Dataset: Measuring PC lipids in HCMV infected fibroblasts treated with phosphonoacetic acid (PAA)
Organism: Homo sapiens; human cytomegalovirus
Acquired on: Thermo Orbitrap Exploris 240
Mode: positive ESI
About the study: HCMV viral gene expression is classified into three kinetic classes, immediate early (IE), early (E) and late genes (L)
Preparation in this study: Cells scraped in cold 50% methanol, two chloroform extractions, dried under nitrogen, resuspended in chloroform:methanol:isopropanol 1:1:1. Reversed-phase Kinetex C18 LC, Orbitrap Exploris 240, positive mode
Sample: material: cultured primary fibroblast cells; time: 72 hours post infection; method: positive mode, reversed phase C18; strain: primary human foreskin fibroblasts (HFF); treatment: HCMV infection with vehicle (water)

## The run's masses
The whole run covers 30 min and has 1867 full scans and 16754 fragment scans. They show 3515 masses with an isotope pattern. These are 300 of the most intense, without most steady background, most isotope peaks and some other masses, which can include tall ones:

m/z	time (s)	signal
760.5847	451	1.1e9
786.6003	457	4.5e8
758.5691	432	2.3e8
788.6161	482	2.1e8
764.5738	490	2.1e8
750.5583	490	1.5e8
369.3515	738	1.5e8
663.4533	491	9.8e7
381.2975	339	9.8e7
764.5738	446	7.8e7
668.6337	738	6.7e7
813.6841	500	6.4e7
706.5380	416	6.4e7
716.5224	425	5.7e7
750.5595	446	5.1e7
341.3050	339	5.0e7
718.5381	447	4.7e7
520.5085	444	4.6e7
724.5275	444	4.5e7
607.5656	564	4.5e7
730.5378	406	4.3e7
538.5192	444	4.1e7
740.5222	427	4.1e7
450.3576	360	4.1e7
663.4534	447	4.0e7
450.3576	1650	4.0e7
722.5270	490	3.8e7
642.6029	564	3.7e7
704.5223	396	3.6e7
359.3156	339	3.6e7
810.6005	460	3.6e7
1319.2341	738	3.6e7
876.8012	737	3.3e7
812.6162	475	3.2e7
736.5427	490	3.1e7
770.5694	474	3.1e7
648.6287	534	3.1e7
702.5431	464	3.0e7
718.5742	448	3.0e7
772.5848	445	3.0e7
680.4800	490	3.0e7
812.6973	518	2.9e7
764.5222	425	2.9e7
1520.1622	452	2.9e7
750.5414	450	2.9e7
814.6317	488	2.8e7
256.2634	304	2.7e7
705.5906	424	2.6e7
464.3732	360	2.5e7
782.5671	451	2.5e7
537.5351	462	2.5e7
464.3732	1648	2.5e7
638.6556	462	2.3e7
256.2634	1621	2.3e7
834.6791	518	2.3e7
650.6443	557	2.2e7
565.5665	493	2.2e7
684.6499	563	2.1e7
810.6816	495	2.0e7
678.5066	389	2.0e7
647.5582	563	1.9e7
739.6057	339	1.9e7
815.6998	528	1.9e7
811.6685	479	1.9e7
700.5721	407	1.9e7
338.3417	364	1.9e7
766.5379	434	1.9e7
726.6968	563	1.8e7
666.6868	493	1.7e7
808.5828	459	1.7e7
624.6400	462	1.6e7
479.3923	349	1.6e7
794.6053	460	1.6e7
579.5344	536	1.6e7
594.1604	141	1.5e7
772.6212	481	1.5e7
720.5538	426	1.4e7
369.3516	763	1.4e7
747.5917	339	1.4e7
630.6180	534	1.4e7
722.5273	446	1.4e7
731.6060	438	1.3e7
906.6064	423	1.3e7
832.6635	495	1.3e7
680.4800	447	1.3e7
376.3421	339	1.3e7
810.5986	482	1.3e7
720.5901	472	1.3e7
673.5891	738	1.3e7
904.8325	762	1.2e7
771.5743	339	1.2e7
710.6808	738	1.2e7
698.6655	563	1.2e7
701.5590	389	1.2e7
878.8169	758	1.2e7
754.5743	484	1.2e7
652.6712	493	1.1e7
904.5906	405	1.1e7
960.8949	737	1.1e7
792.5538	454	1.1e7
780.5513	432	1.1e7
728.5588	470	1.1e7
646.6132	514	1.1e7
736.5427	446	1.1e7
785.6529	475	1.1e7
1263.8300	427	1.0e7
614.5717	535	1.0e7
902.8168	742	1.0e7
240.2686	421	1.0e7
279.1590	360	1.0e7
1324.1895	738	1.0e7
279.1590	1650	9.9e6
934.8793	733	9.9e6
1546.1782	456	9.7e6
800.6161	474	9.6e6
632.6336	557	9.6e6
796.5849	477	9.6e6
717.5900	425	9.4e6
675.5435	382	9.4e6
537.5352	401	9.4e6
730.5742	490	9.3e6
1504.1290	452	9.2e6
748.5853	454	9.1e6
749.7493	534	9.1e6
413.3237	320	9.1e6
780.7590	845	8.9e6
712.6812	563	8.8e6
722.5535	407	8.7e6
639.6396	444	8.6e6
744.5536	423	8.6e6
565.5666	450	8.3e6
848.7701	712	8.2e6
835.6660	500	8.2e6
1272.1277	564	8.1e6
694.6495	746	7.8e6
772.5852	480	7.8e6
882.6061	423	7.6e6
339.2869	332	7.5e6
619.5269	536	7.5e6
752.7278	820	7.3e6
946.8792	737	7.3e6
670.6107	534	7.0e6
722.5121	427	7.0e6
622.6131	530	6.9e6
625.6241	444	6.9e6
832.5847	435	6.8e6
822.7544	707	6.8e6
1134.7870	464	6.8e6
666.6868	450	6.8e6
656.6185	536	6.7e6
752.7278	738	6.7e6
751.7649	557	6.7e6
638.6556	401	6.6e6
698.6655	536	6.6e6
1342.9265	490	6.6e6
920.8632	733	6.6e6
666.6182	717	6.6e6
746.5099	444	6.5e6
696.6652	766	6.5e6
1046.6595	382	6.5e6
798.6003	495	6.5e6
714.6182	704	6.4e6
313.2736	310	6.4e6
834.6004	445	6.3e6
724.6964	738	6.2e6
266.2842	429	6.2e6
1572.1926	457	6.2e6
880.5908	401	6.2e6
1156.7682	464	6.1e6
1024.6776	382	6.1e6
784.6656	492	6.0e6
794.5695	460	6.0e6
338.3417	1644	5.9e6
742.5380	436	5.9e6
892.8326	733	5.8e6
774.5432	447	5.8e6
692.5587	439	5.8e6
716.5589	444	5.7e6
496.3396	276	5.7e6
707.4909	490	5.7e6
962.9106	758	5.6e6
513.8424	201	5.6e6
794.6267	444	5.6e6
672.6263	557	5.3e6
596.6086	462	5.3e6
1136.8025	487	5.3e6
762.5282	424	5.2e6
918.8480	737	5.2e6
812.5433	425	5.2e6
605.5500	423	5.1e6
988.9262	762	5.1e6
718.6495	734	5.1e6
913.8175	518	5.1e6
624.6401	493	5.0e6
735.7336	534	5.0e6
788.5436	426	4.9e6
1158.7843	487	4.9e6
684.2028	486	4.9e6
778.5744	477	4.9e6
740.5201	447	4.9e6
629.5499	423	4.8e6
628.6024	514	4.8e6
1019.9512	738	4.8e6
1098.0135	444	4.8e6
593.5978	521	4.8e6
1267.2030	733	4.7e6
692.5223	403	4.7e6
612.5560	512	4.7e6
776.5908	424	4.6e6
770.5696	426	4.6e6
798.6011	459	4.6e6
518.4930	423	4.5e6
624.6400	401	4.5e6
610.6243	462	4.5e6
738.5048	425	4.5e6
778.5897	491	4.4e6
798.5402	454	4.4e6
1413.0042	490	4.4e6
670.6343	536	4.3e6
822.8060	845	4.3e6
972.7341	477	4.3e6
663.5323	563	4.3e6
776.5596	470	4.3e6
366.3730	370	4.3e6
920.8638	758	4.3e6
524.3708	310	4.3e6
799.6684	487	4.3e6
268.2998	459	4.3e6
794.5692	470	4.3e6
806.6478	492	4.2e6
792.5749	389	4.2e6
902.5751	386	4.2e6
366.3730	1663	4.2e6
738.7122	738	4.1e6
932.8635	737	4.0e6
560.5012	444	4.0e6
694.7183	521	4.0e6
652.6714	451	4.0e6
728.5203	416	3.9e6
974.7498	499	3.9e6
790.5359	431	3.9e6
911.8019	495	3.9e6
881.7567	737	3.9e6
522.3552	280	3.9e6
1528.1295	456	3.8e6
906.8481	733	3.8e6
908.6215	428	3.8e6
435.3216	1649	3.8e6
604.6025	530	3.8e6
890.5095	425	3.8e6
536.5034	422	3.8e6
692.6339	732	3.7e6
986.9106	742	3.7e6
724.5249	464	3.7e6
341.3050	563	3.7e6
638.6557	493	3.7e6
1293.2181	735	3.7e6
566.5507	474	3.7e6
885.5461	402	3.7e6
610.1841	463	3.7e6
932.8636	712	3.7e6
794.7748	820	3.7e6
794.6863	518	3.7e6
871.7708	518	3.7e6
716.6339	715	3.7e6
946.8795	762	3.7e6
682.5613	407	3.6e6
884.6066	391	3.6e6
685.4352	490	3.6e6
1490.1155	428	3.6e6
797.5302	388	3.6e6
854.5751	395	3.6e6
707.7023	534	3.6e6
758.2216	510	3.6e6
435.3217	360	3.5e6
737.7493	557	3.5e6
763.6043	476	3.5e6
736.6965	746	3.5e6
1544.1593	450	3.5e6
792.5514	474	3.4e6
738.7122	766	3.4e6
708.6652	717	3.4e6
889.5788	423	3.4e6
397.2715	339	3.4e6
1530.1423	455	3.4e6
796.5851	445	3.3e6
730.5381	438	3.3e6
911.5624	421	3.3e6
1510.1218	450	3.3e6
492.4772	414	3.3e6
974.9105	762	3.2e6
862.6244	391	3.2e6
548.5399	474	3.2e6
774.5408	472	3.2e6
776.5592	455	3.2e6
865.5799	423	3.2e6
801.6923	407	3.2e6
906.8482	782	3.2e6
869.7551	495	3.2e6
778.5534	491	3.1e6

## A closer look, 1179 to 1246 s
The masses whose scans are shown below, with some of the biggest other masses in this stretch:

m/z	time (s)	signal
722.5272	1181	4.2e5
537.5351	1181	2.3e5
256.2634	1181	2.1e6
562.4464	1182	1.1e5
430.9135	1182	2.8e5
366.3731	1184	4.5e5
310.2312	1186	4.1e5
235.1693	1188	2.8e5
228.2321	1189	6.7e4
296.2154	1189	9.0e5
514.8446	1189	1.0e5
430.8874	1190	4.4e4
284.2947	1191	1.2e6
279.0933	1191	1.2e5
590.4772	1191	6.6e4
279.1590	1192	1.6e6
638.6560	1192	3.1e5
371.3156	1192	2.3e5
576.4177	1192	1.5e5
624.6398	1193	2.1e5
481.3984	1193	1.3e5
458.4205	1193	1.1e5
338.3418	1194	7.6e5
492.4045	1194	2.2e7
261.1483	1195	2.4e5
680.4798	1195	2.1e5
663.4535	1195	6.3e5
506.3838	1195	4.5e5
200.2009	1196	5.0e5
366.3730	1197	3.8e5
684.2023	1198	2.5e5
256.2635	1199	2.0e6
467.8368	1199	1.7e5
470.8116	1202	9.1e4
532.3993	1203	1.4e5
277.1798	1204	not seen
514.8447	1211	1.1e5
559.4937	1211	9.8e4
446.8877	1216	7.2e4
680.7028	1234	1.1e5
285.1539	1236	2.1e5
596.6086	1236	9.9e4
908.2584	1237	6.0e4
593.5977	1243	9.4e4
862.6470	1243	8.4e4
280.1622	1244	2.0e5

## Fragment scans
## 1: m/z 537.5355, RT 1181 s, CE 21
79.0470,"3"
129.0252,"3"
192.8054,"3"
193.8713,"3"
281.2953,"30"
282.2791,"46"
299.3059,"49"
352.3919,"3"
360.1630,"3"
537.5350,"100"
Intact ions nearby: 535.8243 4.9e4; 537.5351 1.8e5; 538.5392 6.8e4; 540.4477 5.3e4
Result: [M+H]+ of C34H68N2O2; probably N-[2-(hexadecanoylamino)ethyl]hexadecanamide, CCCCCCCCCCCCCCCC(=O)NCCNC(=O)CCCCCCCCCCCCCCC or a near isomer. (p = 0.71). Likely class: Fatty Acyls.
Peak formulas, by exact mass:
  281.2953 = C18H37N2+
  282.2791 = C18H36NO+
  299.3059 = C18H39N2O+
  537.5350 = C34H69N2O2+ (precursor)

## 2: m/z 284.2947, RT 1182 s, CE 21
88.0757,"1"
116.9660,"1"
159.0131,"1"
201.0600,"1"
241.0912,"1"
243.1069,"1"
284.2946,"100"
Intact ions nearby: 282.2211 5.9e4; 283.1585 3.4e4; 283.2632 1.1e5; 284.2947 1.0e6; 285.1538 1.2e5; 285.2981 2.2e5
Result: Ion formula probably C18H38NO+. This scan alone may not settle the call.

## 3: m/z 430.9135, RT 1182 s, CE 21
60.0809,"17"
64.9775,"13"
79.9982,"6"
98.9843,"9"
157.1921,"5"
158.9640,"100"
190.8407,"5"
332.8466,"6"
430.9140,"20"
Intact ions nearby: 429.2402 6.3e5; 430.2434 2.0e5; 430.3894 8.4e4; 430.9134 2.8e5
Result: Reads as salt cluster ion. This scan alone may not settle the call. (p = 0.78) The spectrum may be mixed.

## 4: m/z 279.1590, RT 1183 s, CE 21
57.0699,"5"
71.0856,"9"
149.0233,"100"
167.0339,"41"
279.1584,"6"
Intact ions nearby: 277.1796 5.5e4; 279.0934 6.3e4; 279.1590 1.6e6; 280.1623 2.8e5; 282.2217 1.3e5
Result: [M+H]+ of C16H22O4; best candidate, uncertain: MEHP, CCCCC(CC)COC(=O)c1ccccc1C(=O)O. (p = 0.67). Likely class: Benzene and substituted derivatives.
Peak formulas, by exact mass:
  57.0699 = C4H9+
  71.0856 = C5H11+
  149.0233 = C8H5O3+
  167.0339 = C8H7O4+
  279.1584 = C16H23O4+ (precursor)
Possible structures for C16H22O4 [M+H]+ (probability):
  MEHP, CCCCC(CC)COC(=O)c1ccccc1C(=O)O (0.67)
  Octyl hydrogen phthalate, CCCCCCCCOC(=O)c1ccccc1C(=O)O (0.04)
  not listed (0.29)

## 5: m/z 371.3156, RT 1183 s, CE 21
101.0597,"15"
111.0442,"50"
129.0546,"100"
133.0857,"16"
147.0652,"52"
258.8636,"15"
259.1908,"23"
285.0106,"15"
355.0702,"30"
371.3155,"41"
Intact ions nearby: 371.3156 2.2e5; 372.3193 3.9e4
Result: [M+H]+ of C22H42O4, probably Di(2-ethylhexyl) adipate, CCCCC(CC)COC(=O)CCCCC(=O)OCC(CC)CCCC. (p = 0.72). Likely class: Fatty Acyls.
Peak formulas, by exact mass:
  101.0597 = C5H9O2+
  111.0442 = C6H7O2+
  129.0546 = C6H9O3+
  147.0652 = C6H11O4+
  259.1908 = C14H27O4+ (piece *OC(=O)CCCCC(=O)OCC(CC)CCCC)
  371.3155 = C22H43O4+ (precursor)
Possible structures for C22H42O4 [M+H]+ (probability):
  Di(2-ethylhexyl) adipate, CCCCC(CC)COC(=O)CCCCC(=O)OCC(CC)CCCC (0.72)
  Dioctyl adipate, CCCCCCCCOC(=O)CCCCC(=O)OCCCCCCCC (0.07)
  not listed (0.21)

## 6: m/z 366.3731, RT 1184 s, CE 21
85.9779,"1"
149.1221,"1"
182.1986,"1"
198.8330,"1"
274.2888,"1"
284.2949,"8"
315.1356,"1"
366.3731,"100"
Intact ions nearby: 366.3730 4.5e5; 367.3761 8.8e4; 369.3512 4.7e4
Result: Ion formula probably C24H48NO+. (p = 0.75).
Peak formulas, by exact mass:
  284.2949 = C18H38NO+ (loss of C6H10)
  366.3731 = C24H48NO+ (precursor)
Possible structures for C24H47NO [M+H]+ (probability):
  N-cyclohexyloctadecanamide, CCCCCCCCCCCCCCCCCC(=O)NC1CCCCC1 (0.12)
  not listed (0.88)

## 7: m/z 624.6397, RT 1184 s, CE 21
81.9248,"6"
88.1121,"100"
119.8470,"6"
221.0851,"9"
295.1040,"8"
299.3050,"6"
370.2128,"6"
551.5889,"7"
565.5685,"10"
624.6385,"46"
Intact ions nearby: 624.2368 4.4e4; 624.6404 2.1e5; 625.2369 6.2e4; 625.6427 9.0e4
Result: Ranked ion formulas (unconfirmed): C39H82N3O2+, score 0.25. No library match.

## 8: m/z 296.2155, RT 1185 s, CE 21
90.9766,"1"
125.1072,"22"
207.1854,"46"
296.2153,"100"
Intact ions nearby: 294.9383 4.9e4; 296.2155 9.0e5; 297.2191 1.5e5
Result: Ranked ion formulas (unconfirmed): C16H30N3S+, score 0.79. Top candidate: [M+H]+ of C16H29N3S. Assuming C16H30N3S+: peaks explained: 207.1854 C13H23N2+, 125.1072 C7H13N2+. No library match.

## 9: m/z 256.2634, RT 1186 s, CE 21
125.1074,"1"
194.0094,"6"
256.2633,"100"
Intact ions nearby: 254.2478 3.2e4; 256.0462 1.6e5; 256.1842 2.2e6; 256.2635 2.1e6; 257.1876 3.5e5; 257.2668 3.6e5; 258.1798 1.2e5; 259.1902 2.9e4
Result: Composition C16H34NO+; not identified further. May be an in-source fragment. The spectrum may be mixed.

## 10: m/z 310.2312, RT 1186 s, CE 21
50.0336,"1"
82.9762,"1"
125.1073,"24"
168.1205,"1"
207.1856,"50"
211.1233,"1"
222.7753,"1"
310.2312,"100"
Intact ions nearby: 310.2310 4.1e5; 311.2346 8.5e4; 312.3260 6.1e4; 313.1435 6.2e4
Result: [M+H]+ of C17H31N3S; best candidate, uncertain: N,N'-dicyclohexylthiomorpholine-4-carboximidamide, C1CCC(N=C(NC2CCCCC2)N2CCSCC2)CC1. This scan alone may not settle the call. (p = 0.52).
Peak formulas, by exact mass:
  125.1073 = C7H13N2+
  207.1856 = C13H23N2+
  310.2312 = C17H32N3S+ (precursor)
Possible structures for C17H31N3S [M+H]+ (probability):
  N,N'-dicyclohexylthiomorpholine-4-carboximidamide, C1CCC(N=C(NC2CCCCC2)N2CCSCC2)CC1 (0.52)
  not listed (0.48)

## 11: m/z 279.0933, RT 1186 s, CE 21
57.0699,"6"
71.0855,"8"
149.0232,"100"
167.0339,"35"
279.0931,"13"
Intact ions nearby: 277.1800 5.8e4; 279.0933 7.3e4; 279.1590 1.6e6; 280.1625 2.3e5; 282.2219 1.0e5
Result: No formula scored well. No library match. The spectrum may be mixed.

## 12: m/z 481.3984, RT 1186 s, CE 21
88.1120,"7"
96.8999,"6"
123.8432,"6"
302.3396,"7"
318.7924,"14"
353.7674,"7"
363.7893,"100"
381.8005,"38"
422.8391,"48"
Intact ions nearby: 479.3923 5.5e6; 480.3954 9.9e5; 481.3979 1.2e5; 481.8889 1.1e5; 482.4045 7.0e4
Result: Ion formula probably C28H53N2O4+. Another ion of the same compound would help confirm this. Much of the strong signal is not assigned to this ion.

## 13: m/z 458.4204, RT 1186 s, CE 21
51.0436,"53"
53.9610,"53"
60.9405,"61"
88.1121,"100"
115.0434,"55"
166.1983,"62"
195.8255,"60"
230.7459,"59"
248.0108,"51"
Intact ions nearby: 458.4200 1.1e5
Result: Ion formula probably C27H56NO4+. Much of the strong signal is not assigned to this ion.

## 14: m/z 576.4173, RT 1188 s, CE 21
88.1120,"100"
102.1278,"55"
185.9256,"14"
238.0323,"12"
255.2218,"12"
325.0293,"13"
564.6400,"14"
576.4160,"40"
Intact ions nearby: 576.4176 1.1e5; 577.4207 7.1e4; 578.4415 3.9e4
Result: No formula scored well. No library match.

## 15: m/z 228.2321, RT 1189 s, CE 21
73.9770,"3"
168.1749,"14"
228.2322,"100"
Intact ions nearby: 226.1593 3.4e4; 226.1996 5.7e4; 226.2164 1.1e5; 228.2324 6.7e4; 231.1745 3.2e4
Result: Composition C14H30NO+; not identified further. This scan alone may not settle the call. (p = 0.95).
Peak formulas, by exact mass:
  168.1749 = C11H22N+ (loss of C3H8O)
  228.2322 = C14H30NO+ (precursor)

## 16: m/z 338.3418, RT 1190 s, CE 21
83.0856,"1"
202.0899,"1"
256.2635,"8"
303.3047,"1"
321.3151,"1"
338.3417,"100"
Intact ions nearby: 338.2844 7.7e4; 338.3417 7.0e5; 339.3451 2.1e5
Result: Likely formula C22H43NO ([M+H]+, ion C22H44NO+). (p = 0.88).
Peak formulas, by exact mass:
  83.0856 = C6H11+
  256.2635 = C16H34NO+ (loss of C6H10)
  303.3047 = C22H39+ (loss of H2O + NH3)
  321.3151 = C22H41O+ (loss of NH3)
  338.3417 = C22H44NO+ (precursor)

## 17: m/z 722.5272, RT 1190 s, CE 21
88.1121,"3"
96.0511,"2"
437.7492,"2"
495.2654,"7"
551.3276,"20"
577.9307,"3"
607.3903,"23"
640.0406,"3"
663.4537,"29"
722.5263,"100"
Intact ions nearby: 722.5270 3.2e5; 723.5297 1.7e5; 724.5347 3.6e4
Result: Mass differences fit C3H9N to 663.4537. Ranked ion formulas (unconfirmed): C45H73NO4P+, score 0.43. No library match.

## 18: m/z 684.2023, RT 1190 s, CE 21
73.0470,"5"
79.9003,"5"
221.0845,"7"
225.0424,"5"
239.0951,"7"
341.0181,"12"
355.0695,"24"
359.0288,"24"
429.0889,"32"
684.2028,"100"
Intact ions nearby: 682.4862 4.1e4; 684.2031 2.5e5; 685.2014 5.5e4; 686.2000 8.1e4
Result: Reads as siloxane background ion. (p = 0.95)

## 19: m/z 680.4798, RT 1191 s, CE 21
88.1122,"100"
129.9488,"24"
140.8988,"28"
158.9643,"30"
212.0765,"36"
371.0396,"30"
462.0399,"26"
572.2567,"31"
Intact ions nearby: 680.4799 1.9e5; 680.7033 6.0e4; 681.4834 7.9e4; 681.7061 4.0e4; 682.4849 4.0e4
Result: Composition C42H67NO4P+; not identified further. Another ion of the same compound would help confirm this.

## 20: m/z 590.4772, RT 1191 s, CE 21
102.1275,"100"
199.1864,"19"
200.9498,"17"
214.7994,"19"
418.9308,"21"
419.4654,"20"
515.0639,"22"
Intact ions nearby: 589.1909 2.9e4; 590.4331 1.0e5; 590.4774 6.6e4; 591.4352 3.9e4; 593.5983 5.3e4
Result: Ranked ion formulas (unconfirmed): C36H64NO5+, score 0.08. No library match. The spectrum may be mixed.

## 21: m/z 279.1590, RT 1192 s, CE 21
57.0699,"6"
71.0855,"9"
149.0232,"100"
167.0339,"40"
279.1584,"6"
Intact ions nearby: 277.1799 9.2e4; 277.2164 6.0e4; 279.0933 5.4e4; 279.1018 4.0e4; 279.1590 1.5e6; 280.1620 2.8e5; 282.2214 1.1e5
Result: [M+H]+ of C16H22O4; best candidate, uncertain: MEHP, CCCCC(CC)COC(=O)c1ccccc1C(=O)O. (p = 0.67). Likely class: Benzene and substituted derivatives.
Peak formulas, by exact mass:
  57.0699 = C4H9+
  71.0855 = C5H11+
  149.0232 = C8H5O3+
  167.0339 = C8H7O4+
  279.1584 = C16H23O4+ (precursor)
Possible structures for C16H22O4 [M+H]+ (probability):
  MEHP, CCCCC(CC)COC(=O)c1ccccc1C(=O)O (0.67)
  Octyl hydrogen phthalate, CCCCCCCCOC(=O)c1ccccc1C(=O)O (0.04)
  not listed (0.29)

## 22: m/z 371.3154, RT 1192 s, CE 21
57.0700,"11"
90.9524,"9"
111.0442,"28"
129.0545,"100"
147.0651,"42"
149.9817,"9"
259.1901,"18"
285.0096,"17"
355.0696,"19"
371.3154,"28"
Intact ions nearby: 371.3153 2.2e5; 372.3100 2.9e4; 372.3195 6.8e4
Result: [M+H]+ of C22H42O4, probably Di(2-ethylhexyl) adipate, CCCCC(CC)COC(=O)CCCCC(=O)OCC(CC)CCCC. (p = 0.71). Likely class: Fatty Acyls.
Peak formulas, by exact mass:
  57.0700 = C4H9+ (piece *CCCC)
  111.0442 = C6H7O2+
  129.0545 = C6H9O3+
  147.0651 = C6H11O4+
  259.1901 = C14H27O4+ (piece *OC(=O)CCCCC(=O)OCC(CC)CCCC)
  371.3154 = C22H43O4+ (precursor)
Possible structures for C22H42O4 [M+H]+ (probability):
  Di(2-ethylhexyl) adipate, CCCCC(CC)COC(=O)CCCCC(=O)OCC(CC)CCCC (0.71)
  Dioctyl adipate, CCCCCCCCOC(=O)CCCCC(=O)OCCCCCCCC (0.07)
  not listed (0.22)

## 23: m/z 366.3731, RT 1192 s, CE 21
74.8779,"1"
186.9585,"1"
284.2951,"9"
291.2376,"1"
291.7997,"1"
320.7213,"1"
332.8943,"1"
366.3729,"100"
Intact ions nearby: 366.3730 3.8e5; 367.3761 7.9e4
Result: Ion formula probably C24H48NO+. (p = 0.74).
Peak formulas, by exact mass:
  284.2951 = C18H38NO+ (loss of C6H10)
  366.3729 = C24H48NO+ (precursor)
Possible structures for C24H47NO [M+H]+ (probability):
  N-cyclohexyloctadecanamide, CCCCCCCCCCCCCCCCCC(=O)NC1CCCCC1 (0.12)
  not listed (0.88)

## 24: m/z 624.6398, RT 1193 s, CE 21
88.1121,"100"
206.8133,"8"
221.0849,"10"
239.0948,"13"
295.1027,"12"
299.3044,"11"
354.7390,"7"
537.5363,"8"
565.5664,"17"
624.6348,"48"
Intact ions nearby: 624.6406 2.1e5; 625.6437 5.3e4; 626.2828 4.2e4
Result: Mass differences fit C3H9N to 565.5664. No formula scored well. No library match.

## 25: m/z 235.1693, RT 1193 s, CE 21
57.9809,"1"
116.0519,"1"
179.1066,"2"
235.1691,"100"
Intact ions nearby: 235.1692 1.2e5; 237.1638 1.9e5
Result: Ion formula probably C15H23O2+.

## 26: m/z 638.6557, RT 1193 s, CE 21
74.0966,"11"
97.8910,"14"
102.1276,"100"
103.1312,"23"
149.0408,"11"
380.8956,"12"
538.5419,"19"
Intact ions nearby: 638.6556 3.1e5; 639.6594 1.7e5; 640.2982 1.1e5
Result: Ranked ion formulas (unconfirmed): C40H84N3O2+, score 0.22. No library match.

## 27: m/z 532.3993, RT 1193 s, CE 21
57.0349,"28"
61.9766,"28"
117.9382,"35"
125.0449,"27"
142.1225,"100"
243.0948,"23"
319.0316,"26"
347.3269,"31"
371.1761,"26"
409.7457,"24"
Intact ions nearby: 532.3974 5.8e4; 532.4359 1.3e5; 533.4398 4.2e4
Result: Ion formula probably C32H54NO5+. Much of the strong signal is not assigned to this ion. The spectrum may be mixed.

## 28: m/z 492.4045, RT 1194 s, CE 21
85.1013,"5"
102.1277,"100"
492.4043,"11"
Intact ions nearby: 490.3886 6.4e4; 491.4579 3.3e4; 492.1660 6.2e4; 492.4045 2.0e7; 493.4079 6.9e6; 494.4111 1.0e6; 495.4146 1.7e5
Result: [M+H]+ of C30H53NO4; best candidate, uncertain: CCCCCCNC(=O)CCC(C)C1CCC2C3C(O)CC4CC(O)CCC4(C)C3CC(O)C12C. (p = 0.51).
Peak formulas, by exact mass:
  85.1013 = C6H13+
  102.1277 = C6H16N+
  492.4043 = C30H54NO4+ (precursor)
Possible structures for C30H53NO4 [M+H]+ (probability):
  CCCCCCNC(=O)CCC(C)C1CCC2C3C(O)CC4CC(O)CCC4(C)C3CC(O)C12C (0.51)
  CCCCCCNC(=O)CCC(C)C1CCC2C3C(O)C(O)C4CC(O)CCC4(C)C3CCC12C (in silico) (0.04)
  not listed (0.45)

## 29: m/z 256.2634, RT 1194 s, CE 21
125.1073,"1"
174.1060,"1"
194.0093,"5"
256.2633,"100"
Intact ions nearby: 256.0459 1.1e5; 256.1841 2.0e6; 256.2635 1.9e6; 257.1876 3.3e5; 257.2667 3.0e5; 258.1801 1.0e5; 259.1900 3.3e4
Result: Composition C16H34NO+; not identified further. May be an in-source fragment. The spectrum may be mixed.

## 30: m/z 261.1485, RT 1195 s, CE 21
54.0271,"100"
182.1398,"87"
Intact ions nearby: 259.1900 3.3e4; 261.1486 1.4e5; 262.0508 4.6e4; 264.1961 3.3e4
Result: Composition C16H21O3+; not identified further. Another ion of the same compound would help confirm this.

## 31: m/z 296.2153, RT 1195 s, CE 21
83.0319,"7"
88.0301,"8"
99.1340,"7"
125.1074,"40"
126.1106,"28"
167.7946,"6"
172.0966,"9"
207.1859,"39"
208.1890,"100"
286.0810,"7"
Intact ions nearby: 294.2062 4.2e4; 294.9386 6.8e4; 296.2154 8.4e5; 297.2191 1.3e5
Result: No formula scored well. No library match.

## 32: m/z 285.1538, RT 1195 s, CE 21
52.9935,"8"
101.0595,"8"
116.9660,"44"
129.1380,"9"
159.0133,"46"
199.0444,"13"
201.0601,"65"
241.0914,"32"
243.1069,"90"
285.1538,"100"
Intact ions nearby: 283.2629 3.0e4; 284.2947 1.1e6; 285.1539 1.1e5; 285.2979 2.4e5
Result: Mass differences fit C3H6 to 243.1069. No formula scored well. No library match. The spectrum may be mixed.

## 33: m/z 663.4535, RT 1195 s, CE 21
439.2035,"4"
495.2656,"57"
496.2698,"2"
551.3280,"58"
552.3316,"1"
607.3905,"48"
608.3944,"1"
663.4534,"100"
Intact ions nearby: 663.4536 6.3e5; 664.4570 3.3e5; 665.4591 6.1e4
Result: [M+H]+ of C42H63O4P, probably Tris(2,4-di-tert-butylphenyl)phosphate, CC(C)(C)c1ccc(OP(=O)(Oc2ccc(C(C)(C)C)cc2C(C)(C)C)Oc2ccc(C(C)(C)C)cc2C(C)(C)C)c(C(C)(C)C)c1. (p = 0.81). Likely class: Organic phosphoric acids and derivatives.
Peak formulas, by exact mass:
  439.2035 = C26H32O4P+
  495.2656 = C30H40O4P+
  551.3280 = C34H48O4P+
  607.3905 = C38H56O4P+ (loss of C4H8)
  663.4534 = C42H64O4P+ (precursor)
Possible structures for C42H63O4P [M+H]+ (probability):
  Tris(2,4-di-tert-butylphenyl)phosphate, CC(C)(C)c1ccc(OP(=O)(Oc2ccc(C(C)(C)C)cc2C(C)(C)C)Oc2ccc(C(C)(C)C)cc2C(C)(C)C)c(C(C)(C)C)c1 (0.81)
  not listed (0.19)

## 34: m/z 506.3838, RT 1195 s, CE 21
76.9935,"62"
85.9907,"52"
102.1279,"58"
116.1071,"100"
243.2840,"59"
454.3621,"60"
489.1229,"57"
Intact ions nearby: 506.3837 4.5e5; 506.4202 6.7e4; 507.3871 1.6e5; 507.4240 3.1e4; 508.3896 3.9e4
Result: Composition C30H52NO5+; not identified further. This scan alone may not settle the call. Much of the strong signal is not assigned to this ion.

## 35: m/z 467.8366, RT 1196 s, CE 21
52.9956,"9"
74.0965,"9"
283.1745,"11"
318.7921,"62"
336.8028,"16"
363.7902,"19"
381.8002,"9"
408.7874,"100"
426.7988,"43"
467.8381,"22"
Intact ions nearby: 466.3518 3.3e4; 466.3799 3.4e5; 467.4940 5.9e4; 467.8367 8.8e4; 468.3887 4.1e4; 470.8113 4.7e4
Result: Reads as inorganic or metal-containing ion. (p = 0.80) The spectrum may be mixed.

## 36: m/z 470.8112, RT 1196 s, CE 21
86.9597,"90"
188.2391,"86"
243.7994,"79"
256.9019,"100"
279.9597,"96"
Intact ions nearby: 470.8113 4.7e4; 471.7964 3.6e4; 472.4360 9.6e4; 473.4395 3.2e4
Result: Reads as inorganic or metal-containing ion. (p = 0.65)

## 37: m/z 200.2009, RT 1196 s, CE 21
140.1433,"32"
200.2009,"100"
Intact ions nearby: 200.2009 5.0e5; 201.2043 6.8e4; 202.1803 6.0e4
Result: Likely formula C12H25NO ([M+H]+, ion C12H26NO+). (p = 0.76).
Peak formulas, by exact mass:
  140.1433 = C9H18N+ (loss of C3H8O)
  200.2009 = C12H26NO+ (precursor)

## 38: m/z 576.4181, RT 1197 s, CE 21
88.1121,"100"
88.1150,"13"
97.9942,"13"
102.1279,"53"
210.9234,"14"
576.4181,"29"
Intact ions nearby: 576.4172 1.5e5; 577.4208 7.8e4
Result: No formula scored well. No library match.

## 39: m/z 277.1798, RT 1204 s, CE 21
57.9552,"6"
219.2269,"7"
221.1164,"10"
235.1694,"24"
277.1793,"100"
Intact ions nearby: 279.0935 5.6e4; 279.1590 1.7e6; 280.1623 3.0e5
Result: Likely formula C17H24O3 ([M+H]+, ion C17H25O3+). (p = 0.72).
Peak formulas, by exact mass:
  221.1164 = C13H17O3+ (loss of C4H8)
  235.1694 = C15H23O2+ (loss of C2H2O)
  277.1793 = C17H25O3+ (precursor)

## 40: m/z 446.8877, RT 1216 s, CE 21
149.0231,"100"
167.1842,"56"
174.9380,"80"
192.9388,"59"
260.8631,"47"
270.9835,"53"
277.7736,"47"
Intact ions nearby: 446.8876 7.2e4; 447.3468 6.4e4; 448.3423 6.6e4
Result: Reads as inorganic or metal-containing ion. (p = 0.65)

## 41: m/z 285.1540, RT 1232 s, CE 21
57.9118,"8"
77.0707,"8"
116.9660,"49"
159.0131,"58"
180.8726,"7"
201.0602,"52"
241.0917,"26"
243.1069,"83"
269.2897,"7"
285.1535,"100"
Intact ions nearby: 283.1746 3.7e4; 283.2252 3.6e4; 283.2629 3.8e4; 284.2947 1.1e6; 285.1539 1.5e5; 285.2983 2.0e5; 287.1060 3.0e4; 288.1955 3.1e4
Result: Mass differences fit C3H6 to 243.1069. No formula scored well. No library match. The spectrum may be mixed.

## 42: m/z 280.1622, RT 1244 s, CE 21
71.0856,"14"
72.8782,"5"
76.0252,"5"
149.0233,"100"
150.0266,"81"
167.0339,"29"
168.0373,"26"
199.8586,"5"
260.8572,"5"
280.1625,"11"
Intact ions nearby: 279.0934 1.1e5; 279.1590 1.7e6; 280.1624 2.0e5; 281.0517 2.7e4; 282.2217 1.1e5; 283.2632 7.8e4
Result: [M+H]+ of C16H22O4; best candidate, uncertain: MEHP, CCCCC(CC)COC(=O)c1ccccc1C(=O)O. (p = 0.61) Likely class: Benzene and substituted derivatives. The selected precursor is its M+1 isotope peak.

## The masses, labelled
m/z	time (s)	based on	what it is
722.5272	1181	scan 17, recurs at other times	no label (perhaps background, or a peak's tail)
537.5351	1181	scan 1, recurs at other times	likely N-[2-(hexadecanoylamino)ethyl]hexadecanamide or an isomer, C34H68N2O2 [M+H]+, usually a lab contaminant (perhaps background, or a peak's tail)
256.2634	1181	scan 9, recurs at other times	probably C16H34NO+ (the spectrum may be mixed) (perhaps background, or a peak's tail)
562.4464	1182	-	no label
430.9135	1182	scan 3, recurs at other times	probably a salt cluster ion (perhaps background, or a peak's tail)
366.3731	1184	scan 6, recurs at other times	tentatively C24H48NO+ (perhaps background, or a peak's tail)
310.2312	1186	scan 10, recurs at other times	tentatively N,N'-dicyclohexylthiomorpholine-4-carboximidamide, C17H31N3S [M+H]+ (perhaps background, or a peak's tail)
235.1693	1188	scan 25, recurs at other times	tentatively C15H23O2+ (perhaps background, or a peak's tail)
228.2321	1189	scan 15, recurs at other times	probably C14H30NO+ (perhaps background, or a peak's tail)
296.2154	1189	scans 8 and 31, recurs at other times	no label (perhaps background, or a peak's tail)
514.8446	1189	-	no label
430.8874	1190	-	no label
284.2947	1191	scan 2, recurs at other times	tentatively C18H38NO+ (perhaps background, or a peak's tail)
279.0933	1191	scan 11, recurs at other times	no label (perhaps background, or a peak's tail)
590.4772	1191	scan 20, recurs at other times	no label (perhaps background, or a peak's tail)
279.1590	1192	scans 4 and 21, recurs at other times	tentatively MEHP, C16H22O4 [M+H]+, usually a lab contaminant (perhaps background, or a peak's tail)
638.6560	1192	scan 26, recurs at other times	no label (perhaps background, or a peak's tail)
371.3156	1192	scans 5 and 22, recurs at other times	likely Di(2-ethylhexyl) adipate, C22H42O4 [M+H]+, usually a lab contaminant (perhaps background, or a peak's tail)
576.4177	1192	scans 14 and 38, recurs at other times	no label (perhaps background, or a peak's tail)
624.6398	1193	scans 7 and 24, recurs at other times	no label (perhaps background, or a peak's tail)
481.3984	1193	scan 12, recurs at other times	tentatively C28H53N2O4+ (the spectrum may be mixed) (perhaps background, or a peak's tail)
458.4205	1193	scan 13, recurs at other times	tentatively C27H56NO4+ (the spectrum may be mixed) (perhaps background, or a peak's tail)
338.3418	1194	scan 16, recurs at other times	probably C22H43NO [M+H]+ (perhaps background, or a peak's tail)
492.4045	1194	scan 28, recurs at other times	tentatively CCCCCCNC(=O)CCC(C)C1CCC2C3C(O)CC4CC(O)CCC4(C)C3CC(O)C12C, C30H53NO4 [M+H]+ (perhaps background, or a peak's tail)
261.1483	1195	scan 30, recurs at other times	probably C16H21O3+ (perhaps background, or a peak's tail)
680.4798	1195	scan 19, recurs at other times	probably C42H67NO4P+ (perhaps background, or a peak's tail)
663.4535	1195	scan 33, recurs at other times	likely Tris(2,4-di-tert-butylphenyl)phosphate, C42H63O4P [M+H]+, usually a lab contaminant (perhaps background, or a peak's tail)
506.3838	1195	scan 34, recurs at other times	probably C30H52NO5+ (the spectrum may be mixed) (perhaps background, or a peak's tail)
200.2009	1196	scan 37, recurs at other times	probably C12H25NO [M+H]+ (perhaps background, or a peak's tail)
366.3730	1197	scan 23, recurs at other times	tentatively C24H48NO+ (perhaps background, or a peak's tail)
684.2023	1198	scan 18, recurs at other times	probably a siloxane background ion (perhaps background, or a peak's tail)
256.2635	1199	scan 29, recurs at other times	probably C16H34NO+ (the spectrum may be mixed) (perhaps background, or a peak's tail)
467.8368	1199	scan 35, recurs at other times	probably an inorganic or metal-containing ion (perhaps background, or a peak's tail)
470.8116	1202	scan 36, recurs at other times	probably an inorganic or metal-containing ion (perhaps background, or a peak's tail)
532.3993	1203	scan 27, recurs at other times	tentatively C32H54NO5+ (the spectrum may be mixed) (perhaps background, or a peak's tail)
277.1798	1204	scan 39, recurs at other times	probably C17H24O3 [M+H]+ (not in the survey scan, so doubtful) (perhaps background, or a peak's tail)
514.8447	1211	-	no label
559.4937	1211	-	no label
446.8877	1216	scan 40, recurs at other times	probably an inorganic or metal-containing ion (perhaps background, or a peak's tail)
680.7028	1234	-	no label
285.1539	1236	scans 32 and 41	no label
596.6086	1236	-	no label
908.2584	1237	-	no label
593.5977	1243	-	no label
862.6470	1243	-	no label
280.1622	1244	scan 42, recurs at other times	perhaps an isotope peak of C16H23O4+ (perhaps background, or a peak's tail)